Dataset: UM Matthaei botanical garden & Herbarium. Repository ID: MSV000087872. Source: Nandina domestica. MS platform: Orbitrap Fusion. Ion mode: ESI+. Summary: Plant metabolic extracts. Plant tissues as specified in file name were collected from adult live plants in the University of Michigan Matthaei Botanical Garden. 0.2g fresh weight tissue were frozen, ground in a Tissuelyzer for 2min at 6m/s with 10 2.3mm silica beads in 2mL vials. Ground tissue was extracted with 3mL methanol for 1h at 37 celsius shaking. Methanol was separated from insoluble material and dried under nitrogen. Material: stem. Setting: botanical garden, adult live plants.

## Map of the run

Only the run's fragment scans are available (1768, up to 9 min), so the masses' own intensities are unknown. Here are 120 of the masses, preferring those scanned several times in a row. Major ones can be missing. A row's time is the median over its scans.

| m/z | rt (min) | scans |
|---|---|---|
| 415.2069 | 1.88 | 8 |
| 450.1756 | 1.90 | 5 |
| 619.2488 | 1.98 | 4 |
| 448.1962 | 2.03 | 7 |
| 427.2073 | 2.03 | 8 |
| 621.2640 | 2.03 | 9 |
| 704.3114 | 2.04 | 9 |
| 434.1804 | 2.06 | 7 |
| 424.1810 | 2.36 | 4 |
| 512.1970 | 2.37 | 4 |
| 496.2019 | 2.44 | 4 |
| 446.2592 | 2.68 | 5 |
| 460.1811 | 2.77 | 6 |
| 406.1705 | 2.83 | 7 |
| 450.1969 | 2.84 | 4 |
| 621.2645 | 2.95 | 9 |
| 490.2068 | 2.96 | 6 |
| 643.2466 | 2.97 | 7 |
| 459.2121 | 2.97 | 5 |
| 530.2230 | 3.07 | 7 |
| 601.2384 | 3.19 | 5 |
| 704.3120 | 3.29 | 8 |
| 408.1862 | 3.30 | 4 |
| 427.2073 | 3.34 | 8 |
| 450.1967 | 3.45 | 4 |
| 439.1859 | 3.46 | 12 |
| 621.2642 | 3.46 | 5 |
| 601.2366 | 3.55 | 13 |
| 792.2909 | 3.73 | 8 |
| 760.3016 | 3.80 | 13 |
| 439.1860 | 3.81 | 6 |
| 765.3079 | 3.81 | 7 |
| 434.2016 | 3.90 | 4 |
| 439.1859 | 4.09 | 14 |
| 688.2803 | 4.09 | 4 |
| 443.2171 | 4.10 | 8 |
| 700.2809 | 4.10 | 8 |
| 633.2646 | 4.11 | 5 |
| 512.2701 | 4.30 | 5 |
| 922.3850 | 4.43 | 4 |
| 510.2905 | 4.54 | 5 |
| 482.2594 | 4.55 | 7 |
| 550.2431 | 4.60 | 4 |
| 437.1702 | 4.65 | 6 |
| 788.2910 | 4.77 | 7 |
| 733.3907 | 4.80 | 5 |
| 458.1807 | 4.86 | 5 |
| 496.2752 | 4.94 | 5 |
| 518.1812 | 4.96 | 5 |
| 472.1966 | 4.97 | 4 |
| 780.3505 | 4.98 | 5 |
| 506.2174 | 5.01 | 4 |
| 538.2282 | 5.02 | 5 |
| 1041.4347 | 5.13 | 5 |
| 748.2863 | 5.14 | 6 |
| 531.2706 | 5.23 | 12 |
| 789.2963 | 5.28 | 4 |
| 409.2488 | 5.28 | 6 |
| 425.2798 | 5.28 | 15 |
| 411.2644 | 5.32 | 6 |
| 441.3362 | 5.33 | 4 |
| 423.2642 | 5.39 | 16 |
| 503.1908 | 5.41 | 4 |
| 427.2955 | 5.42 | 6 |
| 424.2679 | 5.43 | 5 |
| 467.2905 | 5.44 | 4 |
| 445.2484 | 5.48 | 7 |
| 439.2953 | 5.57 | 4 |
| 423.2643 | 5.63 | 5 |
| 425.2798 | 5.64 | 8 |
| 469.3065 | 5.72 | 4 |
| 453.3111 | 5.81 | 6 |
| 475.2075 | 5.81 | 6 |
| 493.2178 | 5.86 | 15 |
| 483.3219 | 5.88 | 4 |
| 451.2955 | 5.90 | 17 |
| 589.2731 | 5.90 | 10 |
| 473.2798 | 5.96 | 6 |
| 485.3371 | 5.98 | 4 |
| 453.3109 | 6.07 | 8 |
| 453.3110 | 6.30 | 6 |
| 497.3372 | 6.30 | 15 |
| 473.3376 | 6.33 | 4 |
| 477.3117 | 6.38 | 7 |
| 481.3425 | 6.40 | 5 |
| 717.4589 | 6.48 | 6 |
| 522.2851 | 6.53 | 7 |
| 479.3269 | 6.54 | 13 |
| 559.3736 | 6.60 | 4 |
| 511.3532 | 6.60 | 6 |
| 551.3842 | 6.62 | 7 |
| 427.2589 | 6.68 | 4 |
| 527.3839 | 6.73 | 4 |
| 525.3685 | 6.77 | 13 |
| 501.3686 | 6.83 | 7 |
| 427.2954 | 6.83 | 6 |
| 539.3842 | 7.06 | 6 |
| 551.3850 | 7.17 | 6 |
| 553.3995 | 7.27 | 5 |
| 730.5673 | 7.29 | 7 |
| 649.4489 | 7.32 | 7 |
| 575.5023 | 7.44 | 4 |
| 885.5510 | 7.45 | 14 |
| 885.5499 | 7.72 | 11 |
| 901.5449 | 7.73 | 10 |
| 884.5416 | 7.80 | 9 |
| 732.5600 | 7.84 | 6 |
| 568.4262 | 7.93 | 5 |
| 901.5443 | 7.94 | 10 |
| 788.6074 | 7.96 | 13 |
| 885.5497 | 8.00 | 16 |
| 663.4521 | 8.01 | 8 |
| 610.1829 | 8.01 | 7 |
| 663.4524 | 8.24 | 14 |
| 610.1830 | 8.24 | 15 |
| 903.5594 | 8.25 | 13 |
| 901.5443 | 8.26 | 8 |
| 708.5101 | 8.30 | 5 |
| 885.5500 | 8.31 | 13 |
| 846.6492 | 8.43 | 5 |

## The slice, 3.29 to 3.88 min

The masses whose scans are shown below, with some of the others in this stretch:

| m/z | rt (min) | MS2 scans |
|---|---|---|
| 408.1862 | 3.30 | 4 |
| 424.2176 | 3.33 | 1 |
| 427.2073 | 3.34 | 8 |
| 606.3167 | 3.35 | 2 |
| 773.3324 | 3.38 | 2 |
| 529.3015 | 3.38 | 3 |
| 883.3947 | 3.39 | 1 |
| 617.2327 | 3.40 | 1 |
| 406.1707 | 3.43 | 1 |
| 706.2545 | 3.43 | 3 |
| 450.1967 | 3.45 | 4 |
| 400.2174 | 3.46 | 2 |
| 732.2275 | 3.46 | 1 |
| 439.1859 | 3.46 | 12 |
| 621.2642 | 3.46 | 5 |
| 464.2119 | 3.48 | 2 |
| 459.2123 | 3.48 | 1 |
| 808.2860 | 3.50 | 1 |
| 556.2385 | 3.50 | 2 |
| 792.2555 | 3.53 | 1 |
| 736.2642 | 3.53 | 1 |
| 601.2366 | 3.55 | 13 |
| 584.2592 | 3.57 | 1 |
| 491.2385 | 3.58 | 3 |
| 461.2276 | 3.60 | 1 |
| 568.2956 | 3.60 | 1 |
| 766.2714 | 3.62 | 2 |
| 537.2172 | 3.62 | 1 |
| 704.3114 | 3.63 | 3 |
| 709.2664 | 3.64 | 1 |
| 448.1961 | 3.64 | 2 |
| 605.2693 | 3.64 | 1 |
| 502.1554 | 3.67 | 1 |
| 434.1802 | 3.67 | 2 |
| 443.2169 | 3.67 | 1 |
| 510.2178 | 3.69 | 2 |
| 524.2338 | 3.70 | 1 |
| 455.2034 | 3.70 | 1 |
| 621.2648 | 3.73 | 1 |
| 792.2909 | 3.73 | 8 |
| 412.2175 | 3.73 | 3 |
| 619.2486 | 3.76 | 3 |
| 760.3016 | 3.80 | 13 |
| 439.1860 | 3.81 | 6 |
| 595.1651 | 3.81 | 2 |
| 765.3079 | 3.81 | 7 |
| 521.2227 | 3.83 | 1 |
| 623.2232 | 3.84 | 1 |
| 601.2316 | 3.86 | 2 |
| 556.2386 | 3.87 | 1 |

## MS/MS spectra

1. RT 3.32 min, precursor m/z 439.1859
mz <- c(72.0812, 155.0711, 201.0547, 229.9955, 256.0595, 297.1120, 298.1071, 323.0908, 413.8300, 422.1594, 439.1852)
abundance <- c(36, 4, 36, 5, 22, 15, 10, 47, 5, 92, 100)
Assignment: The ion is C24H27N2O6+. (p = 0.94).
Peak formulas, by exact mass:
- 72.0812 C4H10N+
- 155.0711 C8H11O3+
- 201.0547 C12H9O3+
- 256.0595 C14H10NO4+
- 297.1120 C18H17O4+
- 298.1071 C17H16NO4+
- 323.0908 C19H15O5+
- 422.1594 C24H24NO6+ (loss of NH3)
- 439.1852 precursor

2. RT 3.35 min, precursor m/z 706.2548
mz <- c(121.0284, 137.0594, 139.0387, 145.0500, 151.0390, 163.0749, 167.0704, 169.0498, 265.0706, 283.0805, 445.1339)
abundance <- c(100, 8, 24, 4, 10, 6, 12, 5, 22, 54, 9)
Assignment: C30H44NO18+; most likely C30H40O18 as [M+NH4]+. No structure assigned. (p = 0.96).
Peak formulas, by exact mass:
- 121.0284 C7H5O2+
- 137.0594 C8H9O2+
- 139.0387 C7H7O3+
- 145.0500 C6H9O4+
- 151.0390 C8H7O3+
- 163.0749 C10H11O2+
- 167.0704 C9H11O3+
- 169.0498 C8H9O4+
- 265.0706 C13H13O6+
- 283.0805 C13H15O7+
- 445.1339 C19H25O12+

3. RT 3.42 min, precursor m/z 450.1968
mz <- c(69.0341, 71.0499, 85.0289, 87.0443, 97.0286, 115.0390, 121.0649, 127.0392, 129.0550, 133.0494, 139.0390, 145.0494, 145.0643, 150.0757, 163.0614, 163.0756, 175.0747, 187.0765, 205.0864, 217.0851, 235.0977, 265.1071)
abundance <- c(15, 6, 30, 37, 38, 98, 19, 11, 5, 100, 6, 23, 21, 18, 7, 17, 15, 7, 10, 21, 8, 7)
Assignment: osmanthuside H, OCC1(O)COC(OCC2OC(OCCc3ccc(O)cc3)C(O)C(O)C2O)C1O or a close isomer (C19H28O11, [M+NH4]+). (p = 0.91).
Peak formulas, by exact mass:
- 69.0341 C4H5O+
- 71.0499 C4H7O+
- 85.0289 C4H5O2+
- 87.0443 C4H7O2+
- 97.0286 C5H5O2+
- 115.0390 C5H7O3+
- 121.0649 C8H9O+
- 127.0392 C6H7O3+
- 129.0550 C6H9O3+
- 133.0494 C5H9O4+
- 139.0390 C7H7O3+
- 145.0494 C6H9O4+
- 145.0643 C10H9O+
- 150.0757 C5H12NO4+
- 163.0756 C10H11O2+
- 175.0747 C11H11O2+
- 205.0864 C12H13O3+
- 217.0851 C13H13O3+

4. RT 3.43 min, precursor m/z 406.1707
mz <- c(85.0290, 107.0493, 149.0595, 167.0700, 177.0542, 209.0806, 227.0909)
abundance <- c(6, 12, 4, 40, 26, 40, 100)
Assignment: C17H28NO10+; most likely C17H24O10 as [M+NH4]+. No structure assigned. (p = 0.97).
Peak formulas, by exact mass:
- 85.0290 C4H5O2+
- 107.0493 C7H7O+
- 149.0595 C9H9O2+
- 167.0700 C9H11O3+
- 209.0806 C11H13O4+
- 227.0909 C11H15O5+
Structure candidates for C17H24O10 [M+NH4]+, most likely first:
- COc1cc(CCC(=O)O)cc(OC)c1OC1OC(CO)C(O)C(O)C1O (in silico), p=0.16
- COc1cc(CCC(=O)OC2OC(CO)C(O)C(O)C2O)cc(OC)c1O (in silico), p=0.03
- other, p=0.81

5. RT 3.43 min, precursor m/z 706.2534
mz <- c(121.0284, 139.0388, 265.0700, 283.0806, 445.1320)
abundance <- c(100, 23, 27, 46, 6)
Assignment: C30H44NO18+; most likely C30H40O18 as [M+NH4]+. No structure assigned. (p = 0.98).
Peak formulas, by exact mass:
- 121.0284 C7H5O2+
- 139.0388 C7H7O3+
- 265.0700 C13H13O6+
- 283.0806 C13H15O7+
- 445.1320 C19H25O12+

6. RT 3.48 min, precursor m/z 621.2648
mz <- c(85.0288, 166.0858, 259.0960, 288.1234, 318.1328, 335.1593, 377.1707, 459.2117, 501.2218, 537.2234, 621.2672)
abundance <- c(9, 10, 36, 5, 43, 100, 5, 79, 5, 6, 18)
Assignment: Neutral losses: C6H10O5 to 459.2117. Ranked ion formulas (unconfirmed): C30H41N2O12+ 0.66. Top candidate: [M+H]+ of C30H40N2O12. Under C30H41N2O12+: fragments: 537.2234 C29H33N2O8+, 501.2218 C26H33N2O8+, 459.2117 C24H31N2O7+, 377.1707 C19H25N2O6+, 335.1593 C17H23N2O5+, 318.1328 C17H20NO5+, 288.1234 C16H18NO4+, 259.0960 C15H15O4+, 166.0858 C9H12NO2+, 85.0288 C4H5O2+. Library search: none.

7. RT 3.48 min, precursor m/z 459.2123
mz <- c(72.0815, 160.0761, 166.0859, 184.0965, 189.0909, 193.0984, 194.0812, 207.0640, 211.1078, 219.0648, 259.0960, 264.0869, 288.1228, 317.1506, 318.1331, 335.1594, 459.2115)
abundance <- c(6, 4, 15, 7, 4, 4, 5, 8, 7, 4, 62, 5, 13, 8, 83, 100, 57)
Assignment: C24H31N2O7+; most likely C24H30N2O7 as [M+H]+. No structure assigned. (p = 0.92).
Peak formulas, by exact mass:
- 72.0815 C4H10N+
- 160.0761 C10H10NO+
- 166.0859 C9H12NO2+
- 184.0965 C9H14NO3+
- 189.0909 C12H13O2+
- 194.0812 C10H12NO3+
- 207.0640 C11H11O4+
- 211.1078 C10H15N2O3+
- 219.0648 C12H11O4+
- 259.0960 C15H15O4+
- 264.0869 C13H14NO5+
- 288.1228 C16H18NO4+
- 318.1331 C17H20NO5+
- 335.1594 C17H23N2O5+
- 459.2115 precursor

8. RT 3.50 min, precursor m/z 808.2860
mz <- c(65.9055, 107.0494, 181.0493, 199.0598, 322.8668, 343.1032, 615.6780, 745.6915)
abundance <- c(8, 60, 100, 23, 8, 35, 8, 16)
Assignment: Best ion formula, uncertain: C34H50NO21+. (p = 0.73). Likely class: Tannins.
Peak formulas, by exact mass:
- 107.0494 C7H7O+
- 181.0493 C9H9O4+
- 199.0598 C9H11O5+
- 343.1032 C15H19O9+
Structure candidates for C34H46O21 [M+NH4]+, most likely first:
- COc1cc(C(=O)Oc2cc(C)ccc2OC2OC(CO)C(O)C(O)C2O)cc(OC)c1OC1OC(COC2OC(CO)C(O)C(O)C2O)C(O)C(O)C1O, p=0.20
- COc1cc(C(=O)OCC2(O)COC(OCC3OC(Oc4cc(OC)c(OC)c(OC)c4)C(OC4OCC(O)(CO)C4O)C(O)C3O)C2O)cc(OC)c1O, p=0.10
- other, p=0.70

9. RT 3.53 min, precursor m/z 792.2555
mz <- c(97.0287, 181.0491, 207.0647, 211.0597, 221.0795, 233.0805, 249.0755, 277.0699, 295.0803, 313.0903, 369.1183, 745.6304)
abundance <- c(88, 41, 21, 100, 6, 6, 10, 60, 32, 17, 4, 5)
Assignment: C33H46NO21+; most likely C33H42O21 as [M+NH4]+. No structure assigned. (p = 0.98). Likely class: Tannins.
Peak formulas, by exact mass:
- 97.0287 C5H5O2+
- 181.0491 C9H9O4+
- 207.0647 C11H11O4+
- 211.0597 C10H11O5+
- 233.0805 C13H13O4+
- 249.0755 C13H13O5+
- 277.0699 C14H13O6+
- 295.0803 C14H15O7+
- 369.1183 C17H21O9+

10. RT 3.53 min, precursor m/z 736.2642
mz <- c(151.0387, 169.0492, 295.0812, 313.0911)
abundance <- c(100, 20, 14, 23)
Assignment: Best ion formula, uncertain: C31H46NO19+. (p = 0.52).
Peak formulas, by exact mass:
- 151.0387 C8H7O3+
- 169.0492 C8H9O4+
- 295.0812 C14H15O7+
- 313.0911 C14H17O8+

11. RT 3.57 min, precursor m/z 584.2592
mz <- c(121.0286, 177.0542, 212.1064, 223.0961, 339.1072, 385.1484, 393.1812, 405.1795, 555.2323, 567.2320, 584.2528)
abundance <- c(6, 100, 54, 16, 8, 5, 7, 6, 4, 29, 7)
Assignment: Neutral losses: NH3 to 567.2320. Ranked ion formulas (unconfirmed): C30H38N3O9+ 0.71. Under C30H38N3O9+: fragment formulas: 567.2320 C30H35N2O9+, 555.2323 C29H35N2O9+, 405.1795 C24H25N2O4+, 393.1812 C23H25N2O4+, 385.1484 C18H25O9+, 339.1072 C16H19O8+, 223.0961 C12H15O4+, 212.1064 C14H14NO+, 121.0286 C7H5O2+. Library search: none.

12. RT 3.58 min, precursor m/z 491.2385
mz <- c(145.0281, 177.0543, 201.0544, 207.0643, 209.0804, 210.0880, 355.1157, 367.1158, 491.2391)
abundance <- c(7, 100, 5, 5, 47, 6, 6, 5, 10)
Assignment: Ranked ion formulas (unconfirmed): C25H35N2O8+ 0.47. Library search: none.

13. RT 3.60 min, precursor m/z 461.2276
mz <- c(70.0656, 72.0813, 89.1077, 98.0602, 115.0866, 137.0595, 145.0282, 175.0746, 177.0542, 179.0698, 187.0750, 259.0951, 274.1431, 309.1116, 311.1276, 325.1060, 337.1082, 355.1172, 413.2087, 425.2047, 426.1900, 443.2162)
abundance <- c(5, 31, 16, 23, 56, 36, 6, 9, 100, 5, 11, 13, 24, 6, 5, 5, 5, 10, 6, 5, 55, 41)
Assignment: C24H33N2O7+; most likely C24H32N2O7 as [M+H]+. No structure assigned. (p = 0.98).
Peak formulas, by exact mass:
- 70.0656 C4H8N+
- 72.0813 C4H10N+
- 89.1077 C4H13N2+
- 98.0602 C5H8NO+
- 115.0866 C5H11N2O+
- 137.0595 C8H9O2+
- 145.0282 C9H5O2+
- 175.0746 C11H11O2+
- 179.0698 C10H11O3+
- 187.0750 C12H11O2+
- 274.1431 C16H20NO3+
- 311.1276 C19H19O4+
- 426.1900 C24H28NO6+ (loss of H2O + NH3)
- 443.2162 C24H31N2O6+ (loss of H2O)

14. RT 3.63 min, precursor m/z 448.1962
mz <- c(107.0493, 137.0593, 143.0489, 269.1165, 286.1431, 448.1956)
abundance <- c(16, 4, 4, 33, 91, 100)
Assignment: The ion is C23H30NO8+. (p = 1.00). Likely class: Isoquinolines and derivatives.
Peak formulas, by exact mass:
- 107.0493 C7H7O+
- 137.0593 C8H9O2+
- 143.0489 C10H7O+
- 269.1165 C17H17O3+
- 286.1431 C17H20NO3+
- 448.1956 precursor

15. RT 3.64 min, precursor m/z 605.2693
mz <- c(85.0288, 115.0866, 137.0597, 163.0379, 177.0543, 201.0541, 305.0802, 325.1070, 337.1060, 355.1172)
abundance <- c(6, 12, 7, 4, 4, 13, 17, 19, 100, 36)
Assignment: By mass alone: 137.0597 C8H9O2+, 115.0866 C5H11N2O+, 85.0288 C4H5O2+. Ranked ion formulas (unconfirmed): C30H41N2O11+ 0.21. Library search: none.

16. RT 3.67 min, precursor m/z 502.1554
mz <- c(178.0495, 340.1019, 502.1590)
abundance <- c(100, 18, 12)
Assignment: The ion is C21H28NO13+. (p = 1.00).
Peak formulas, by exact mass:
- 178.0495 C9H8NO3+
- 340.1019 C15H18NO8+
- 502.1590 precursor

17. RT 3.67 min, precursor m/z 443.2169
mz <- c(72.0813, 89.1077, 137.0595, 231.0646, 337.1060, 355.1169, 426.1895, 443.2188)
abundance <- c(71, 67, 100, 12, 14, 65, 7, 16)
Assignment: Elutes with scan 13, and together they fit one molecule, C24H32N2O7, as [M+H]+ there and [M+H-H2O]+ here. The ion is then C24H31N2O6+.
Peak formulas, by exact mass:
- 72.0813 C4H10N+
- 89.1077 C4H13N2+
- 137.0595 C8H9O2+
- 231.0646 C13H11O4+
- 355.1169 C20H19O6+ (loss of C4H12N2)
- 426.1895 C24H28NO6+ (loss of NH3)
- 443.2188 precursor

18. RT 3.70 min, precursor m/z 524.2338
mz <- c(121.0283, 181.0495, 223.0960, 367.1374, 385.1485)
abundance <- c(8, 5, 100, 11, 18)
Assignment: C22H38NO13+; most likely C22H34O13 as [M+NH4]+. No structure assigned. A better scan would help confirm this. (p = 0.89).
Peak formulas, by exact mass:
- 121.0283 C7H5O2+
- 181.0495 C9H9O4+
- 223.0960 C12H15O4+

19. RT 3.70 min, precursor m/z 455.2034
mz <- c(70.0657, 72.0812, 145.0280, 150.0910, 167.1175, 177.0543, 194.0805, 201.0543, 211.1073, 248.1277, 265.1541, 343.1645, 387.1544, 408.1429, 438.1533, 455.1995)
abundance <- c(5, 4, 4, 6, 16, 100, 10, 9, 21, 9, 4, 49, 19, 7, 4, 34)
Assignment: By mass alone: 167.1175 C9H15N2O+, 150.0910 C9H12NO+. Ranked ion formulas (unconfirmed): C22H27N6O5+ 0.32. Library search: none.

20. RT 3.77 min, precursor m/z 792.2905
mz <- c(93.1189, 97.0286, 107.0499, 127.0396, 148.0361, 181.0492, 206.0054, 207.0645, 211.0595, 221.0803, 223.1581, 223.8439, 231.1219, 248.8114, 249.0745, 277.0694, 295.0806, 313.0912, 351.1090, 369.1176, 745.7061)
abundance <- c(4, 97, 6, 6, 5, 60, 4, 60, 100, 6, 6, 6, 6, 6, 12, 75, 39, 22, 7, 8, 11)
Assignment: C34H50NO20+; most likely C34H46O20 as [M+NH4]+. No structure assigned. (p = 0.97). Likely class: Tannins.
Peak formulas, by exact mass:
- 97.0286 C5H5O2+
- 107.0499 C7H7O+
- 127.0396 C6H7O3+
- 181.0492 C9H9O4+
- 207.0645 C11H11O4+
- 211.0595 C10H11O5+
- 221.0803 C12H13O4+
- 231.1219 C11H19O5+
- 249.0745 C13H13O5+
- 277.0694 C14H13O6+
- 295.0806 C14H15O7+
- 313.0912 C14H17O8+
- 369.1176 C17H21O9+

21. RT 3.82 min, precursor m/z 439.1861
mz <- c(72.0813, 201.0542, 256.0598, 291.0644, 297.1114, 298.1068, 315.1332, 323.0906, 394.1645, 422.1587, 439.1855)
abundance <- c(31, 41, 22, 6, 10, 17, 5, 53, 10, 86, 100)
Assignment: Best ion formula, uncertain: C24H27N2O6+. (p = 0.88).
Peak formulas, by exact mass:
- 72.0813 C4H10N+
- 201.0542 C12H9O3+
- 256.0598 C14H10NO4+
- 291.0644 C18H11O4+
- 297.1114 C18H17O4+
- 298.1068 C17H16NO4+
- 315.1332 C17H19N2O4+
- 323.0906 C19H15O5+
- 394.1645 C23H24NO5+ (loss of CH3NO)
- 422.1587 C24H24NO6+ (loss of NH3)
- 439.1855 precursor

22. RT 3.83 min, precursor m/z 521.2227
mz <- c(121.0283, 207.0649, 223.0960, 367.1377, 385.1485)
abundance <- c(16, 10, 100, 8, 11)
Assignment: Best ion formula, uncertain: C23H37O13+. Another ion of the same compound would help confirm this. (p = 0.56).
Peak formulas, by exact mass:
- 121.0283 C7H5O2+
- 207.0649 C11H11O4+
- 223.0960 C12H15O4+
- 385.1485 C18H25O9+

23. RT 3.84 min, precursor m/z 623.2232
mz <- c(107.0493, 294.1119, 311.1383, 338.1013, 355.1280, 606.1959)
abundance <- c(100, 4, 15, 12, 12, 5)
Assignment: Ranked ion formulas (unconfirmed): C32H35N2O11+ 0.63. Under C32H35N2O11+: assigned ions: 606.1959 C32H32NO11+, 355.1280 C19H19N2O5+, 338.1013 C19H16NO5+, 311.1383 C18H19N2O3+, 294.1119 C18H16NO3+, 107.0493 C7H7O+. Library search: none.

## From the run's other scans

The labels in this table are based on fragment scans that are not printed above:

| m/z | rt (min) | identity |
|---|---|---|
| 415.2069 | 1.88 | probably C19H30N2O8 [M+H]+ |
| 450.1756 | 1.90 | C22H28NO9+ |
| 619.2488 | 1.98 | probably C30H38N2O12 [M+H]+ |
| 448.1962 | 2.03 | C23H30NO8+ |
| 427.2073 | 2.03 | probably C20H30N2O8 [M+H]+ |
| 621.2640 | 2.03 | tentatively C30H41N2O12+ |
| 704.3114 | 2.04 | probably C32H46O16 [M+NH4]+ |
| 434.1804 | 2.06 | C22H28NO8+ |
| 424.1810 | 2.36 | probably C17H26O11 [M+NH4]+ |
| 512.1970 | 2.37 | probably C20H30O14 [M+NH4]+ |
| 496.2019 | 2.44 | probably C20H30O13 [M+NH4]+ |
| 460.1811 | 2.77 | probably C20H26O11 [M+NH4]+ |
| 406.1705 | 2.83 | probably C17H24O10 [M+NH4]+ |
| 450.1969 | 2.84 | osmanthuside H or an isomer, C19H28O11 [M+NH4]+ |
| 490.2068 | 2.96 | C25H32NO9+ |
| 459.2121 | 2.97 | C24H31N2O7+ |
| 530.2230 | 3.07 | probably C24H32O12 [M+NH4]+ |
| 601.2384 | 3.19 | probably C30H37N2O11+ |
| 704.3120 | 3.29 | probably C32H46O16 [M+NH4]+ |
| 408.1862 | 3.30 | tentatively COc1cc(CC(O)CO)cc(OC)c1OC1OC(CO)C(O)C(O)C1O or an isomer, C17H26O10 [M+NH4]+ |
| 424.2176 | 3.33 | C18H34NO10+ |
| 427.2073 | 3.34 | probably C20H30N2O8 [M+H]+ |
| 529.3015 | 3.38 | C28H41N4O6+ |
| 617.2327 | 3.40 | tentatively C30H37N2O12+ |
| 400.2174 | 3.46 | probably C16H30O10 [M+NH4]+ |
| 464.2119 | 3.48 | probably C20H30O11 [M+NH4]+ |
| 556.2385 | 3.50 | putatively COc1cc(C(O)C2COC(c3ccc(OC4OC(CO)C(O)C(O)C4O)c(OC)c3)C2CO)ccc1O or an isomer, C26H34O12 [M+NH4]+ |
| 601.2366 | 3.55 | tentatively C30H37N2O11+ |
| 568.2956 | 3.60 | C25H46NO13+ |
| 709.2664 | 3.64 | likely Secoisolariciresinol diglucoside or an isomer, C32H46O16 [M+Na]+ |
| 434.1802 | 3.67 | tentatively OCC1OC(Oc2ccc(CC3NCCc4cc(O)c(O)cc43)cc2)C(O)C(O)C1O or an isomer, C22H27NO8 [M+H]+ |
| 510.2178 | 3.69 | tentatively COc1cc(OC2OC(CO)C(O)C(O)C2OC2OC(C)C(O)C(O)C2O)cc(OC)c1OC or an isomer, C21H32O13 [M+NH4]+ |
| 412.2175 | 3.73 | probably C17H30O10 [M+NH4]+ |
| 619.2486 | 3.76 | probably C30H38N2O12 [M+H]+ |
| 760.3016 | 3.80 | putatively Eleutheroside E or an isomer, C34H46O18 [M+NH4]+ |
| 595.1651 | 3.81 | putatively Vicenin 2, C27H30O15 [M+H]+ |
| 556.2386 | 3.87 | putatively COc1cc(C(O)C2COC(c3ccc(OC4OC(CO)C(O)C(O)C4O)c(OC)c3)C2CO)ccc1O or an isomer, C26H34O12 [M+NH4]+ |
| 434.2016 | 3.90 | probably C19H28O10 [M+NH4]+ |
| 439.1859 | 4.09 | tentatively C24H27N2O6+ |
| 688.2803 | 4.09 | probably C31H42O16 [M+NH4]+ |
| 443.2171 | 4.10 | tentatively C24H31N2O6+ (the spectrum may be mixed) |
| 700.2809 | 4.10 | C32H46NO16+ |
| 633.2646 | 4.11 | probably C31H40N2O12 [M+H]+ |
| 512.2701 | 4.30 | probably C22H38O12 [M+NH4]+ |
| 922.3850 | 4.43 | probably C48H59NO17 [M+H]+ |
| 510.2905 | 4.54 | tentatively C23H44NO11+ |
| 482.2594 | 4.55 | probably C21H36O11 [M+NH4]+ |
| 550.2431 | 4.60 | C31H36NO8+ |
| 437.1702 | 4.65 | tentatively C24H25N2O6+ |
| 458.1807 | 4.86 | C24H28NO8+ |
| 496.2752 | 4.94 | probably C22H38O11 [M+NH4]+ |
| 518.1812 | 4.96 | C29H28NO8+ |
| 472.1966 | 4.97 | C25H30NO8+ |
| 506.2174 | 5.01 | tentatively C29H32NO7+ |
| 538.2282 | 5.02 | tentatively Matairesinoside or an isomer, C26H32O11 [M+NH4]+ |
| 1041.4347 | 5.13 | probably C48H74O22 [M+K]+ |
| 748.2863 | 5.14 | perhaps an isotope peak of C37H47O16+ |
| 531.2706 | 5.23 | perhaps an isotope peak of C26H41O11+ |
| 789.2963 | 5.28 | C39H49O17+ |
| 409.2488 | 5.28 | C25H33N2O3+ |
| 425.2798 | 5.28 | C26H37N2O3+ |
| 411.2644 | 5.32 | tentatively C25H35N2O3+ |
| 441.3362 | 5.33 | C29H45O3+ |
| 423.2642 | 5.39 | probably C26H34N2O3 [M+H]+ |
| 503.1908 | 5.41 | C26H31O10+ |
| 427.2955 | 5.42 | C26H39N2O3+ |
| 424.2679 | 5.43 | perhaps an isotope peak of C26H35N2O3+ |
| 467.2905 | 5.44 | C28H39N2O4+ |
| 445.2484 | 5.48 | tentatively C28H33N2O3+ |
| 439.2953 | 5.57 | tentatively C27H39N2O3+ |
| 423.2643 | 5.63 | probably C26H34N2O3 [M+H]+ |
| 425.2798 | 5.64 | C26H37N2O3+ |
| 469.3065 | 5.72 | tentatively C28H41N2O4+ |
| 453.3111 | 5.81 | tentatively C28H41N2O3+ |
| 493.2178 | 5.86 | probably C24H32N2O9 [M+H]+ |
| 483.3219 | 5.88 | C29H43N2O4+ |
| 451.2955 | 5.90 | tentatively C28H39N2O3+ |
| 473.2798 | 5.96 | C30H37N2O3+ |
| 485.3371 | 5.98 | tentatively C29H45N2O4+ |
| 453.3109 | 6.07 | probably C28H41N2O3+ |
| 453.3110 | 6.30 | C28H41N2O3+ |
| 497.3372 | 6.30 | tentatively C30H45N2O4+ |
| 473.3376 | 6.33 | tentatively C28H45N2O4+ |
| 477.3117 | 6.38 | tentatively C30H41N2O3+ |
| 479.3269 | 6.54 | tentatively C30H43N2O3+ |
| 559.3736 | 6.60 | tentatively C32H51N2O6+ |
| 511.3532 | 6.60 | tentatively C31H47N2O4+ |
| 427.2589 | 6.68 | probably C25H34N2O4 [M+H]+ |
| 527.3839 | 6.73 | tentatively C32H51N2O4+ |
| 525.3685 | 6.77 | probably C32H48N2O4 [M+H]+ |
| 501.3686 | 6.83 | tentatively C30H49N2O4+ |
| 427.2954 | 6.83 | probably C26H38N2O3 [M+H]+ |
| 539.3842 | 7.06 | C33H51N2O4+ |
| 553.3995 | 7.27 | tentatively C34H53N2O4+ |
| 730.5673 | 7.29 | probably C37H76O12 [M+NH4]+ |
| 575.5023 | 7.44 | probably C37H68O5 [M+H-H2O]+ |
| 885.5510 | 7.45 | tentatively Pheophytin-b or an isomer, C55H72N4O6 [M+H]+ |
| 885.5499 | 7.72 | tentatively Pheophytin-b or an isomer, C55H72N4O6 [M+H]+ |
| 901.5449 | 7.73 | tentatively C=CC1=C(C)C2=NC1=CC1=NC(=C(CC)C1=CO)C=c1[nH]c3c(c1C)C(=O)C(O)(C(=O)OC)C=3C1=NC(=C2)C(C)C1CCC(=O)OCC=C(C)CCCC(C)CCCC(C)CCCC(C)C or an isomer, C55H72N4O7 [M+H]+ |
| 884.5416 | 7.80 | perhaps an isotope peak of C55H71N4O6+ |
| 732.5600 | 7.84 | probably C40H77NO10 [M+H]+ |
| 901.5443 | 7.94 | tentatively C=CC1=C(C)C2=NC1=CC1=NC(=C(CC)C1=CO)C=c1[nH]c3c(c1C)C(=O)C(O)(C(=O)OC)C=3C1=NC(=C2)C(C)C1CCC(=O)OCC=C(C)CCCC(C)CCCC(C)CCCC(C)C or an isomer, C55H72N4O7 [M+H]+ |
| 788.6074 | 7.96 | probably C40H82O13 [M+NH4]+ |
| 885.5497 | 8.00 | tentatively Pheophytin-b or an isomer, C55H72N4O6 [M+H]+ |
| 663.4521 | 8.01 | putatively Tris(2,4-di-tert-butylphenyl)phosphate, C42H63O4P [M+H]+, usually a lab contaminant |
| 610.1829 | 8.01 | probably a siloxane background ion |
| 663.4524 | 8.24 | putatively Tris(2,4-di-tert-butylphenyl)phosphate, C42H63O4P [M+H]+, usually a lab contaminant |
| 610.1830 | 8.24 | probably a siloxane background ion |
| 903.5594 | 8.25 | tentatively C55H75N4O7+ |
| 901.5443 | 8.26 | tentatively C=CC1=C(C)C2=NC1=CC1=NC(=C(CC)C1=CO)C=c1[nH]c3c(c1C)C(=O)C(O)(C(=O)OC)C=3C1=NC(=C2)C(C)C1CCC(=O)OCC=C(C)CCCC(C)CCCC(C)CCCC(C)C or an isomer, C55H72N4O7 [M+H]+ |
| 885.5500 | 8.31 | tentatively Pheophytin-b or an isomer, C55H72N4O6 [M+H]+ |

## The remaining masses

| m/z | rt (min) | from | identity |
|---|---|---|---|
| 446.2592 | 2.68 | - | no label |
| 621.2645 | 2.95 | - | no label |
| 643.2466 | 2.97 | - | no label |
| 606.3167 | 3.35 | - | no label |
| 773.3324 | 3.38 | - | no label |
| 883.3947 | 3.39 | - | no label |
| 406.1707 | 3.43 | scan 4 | probably C17H24O10 [M+NH4]+ |
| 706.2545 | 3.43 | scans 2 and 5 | probably C30H40O18 [M+NH4]+ |
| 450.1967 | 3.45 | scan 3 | osmanthuside H or an isomer, C19H28O11 [M+NH4]+ |
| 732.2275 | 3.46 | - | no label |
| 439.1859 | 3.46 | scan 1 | C24H27N2O6+ |
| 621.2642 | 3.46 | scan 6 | no label |
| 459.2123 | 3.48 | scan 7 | probably C24H30N2O7 [M+H]+ |
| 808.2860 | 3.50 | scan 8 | tentatively C34H50NO21+ |
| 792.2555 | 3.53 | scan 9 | probably C33H42O21 [M+NH4]+ |
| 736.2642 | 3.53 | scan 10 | tentatively C31H46NO19+ |
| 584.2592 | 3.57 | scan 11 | no label |
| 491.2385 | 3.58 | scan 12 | no label |
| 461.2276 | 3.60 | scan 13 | probably C24H32N2O7 [M+H]+ |
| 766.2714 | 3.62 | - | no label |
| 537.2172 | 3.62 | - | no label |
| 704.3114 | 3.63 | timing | probably [M+NH4]+ of the molecule that gives 709.2664 (likely Secoisolariciresinol diglucoside or an isomer) |
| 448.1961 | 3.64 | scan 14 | C23H30NO8+ |
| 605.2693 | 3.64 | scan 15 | no label |
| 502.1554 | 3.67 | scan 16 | C21H28NO13+ |
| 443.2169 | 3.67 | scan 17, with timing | probably [M+H-H2O]+ of the molecule that gives 461.2276 (C24H32N2O7) |
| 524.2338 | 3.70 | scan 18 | probably C22H34O13 [M+NH4]+ |
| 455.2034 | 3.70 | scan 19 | no label |
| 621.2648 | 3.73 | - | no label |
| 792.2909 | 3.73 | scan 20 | probably C34H46O20 [M+NH4]+ |
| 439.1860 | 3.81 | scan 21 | tentatively C24H27N2O6+ |
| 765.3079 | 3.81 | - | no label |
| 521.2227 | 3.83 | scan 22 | tentatively C23H37O13+ |
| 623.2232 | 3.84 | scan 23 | no label |
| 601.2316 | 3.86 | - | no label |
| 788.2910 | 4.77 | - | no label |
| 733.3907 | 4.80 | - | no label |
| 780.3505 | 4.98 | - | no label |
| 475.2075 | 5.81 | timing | probably [M+H-H2O]+ of the molecule that gives 493.2178 (C24H32N2O9) |
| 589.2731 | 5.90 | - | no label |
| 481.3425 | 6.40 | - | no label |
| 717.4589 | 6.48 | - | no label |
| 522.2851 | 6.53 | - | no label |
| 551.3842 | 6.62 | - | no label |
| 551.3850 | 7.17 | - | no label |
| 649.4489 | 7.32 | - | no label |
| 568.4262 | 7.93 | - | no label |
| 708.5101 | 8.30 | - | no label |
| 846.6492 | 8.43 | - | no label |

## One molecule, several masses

- At 3.60 min, 2 masses probably come from one molecule, C24H32N2O7: 461.2276 [M+H]+ and 443.2169 [M+H-H2O]+.
- At 3.64 min, 2 masses probably come from one molecule, likely Secoisolariciresinol diglucoside or an isomer (C32H46O16): 709.2664 [M+Na]+ and 704.3114 [M+NH4]+.
- At 5.86 min, 2 masses probably come from one molecule, C24H32N2O9: 493.2178 [M+H]+ and 475.2075 [M+H-H2O]+.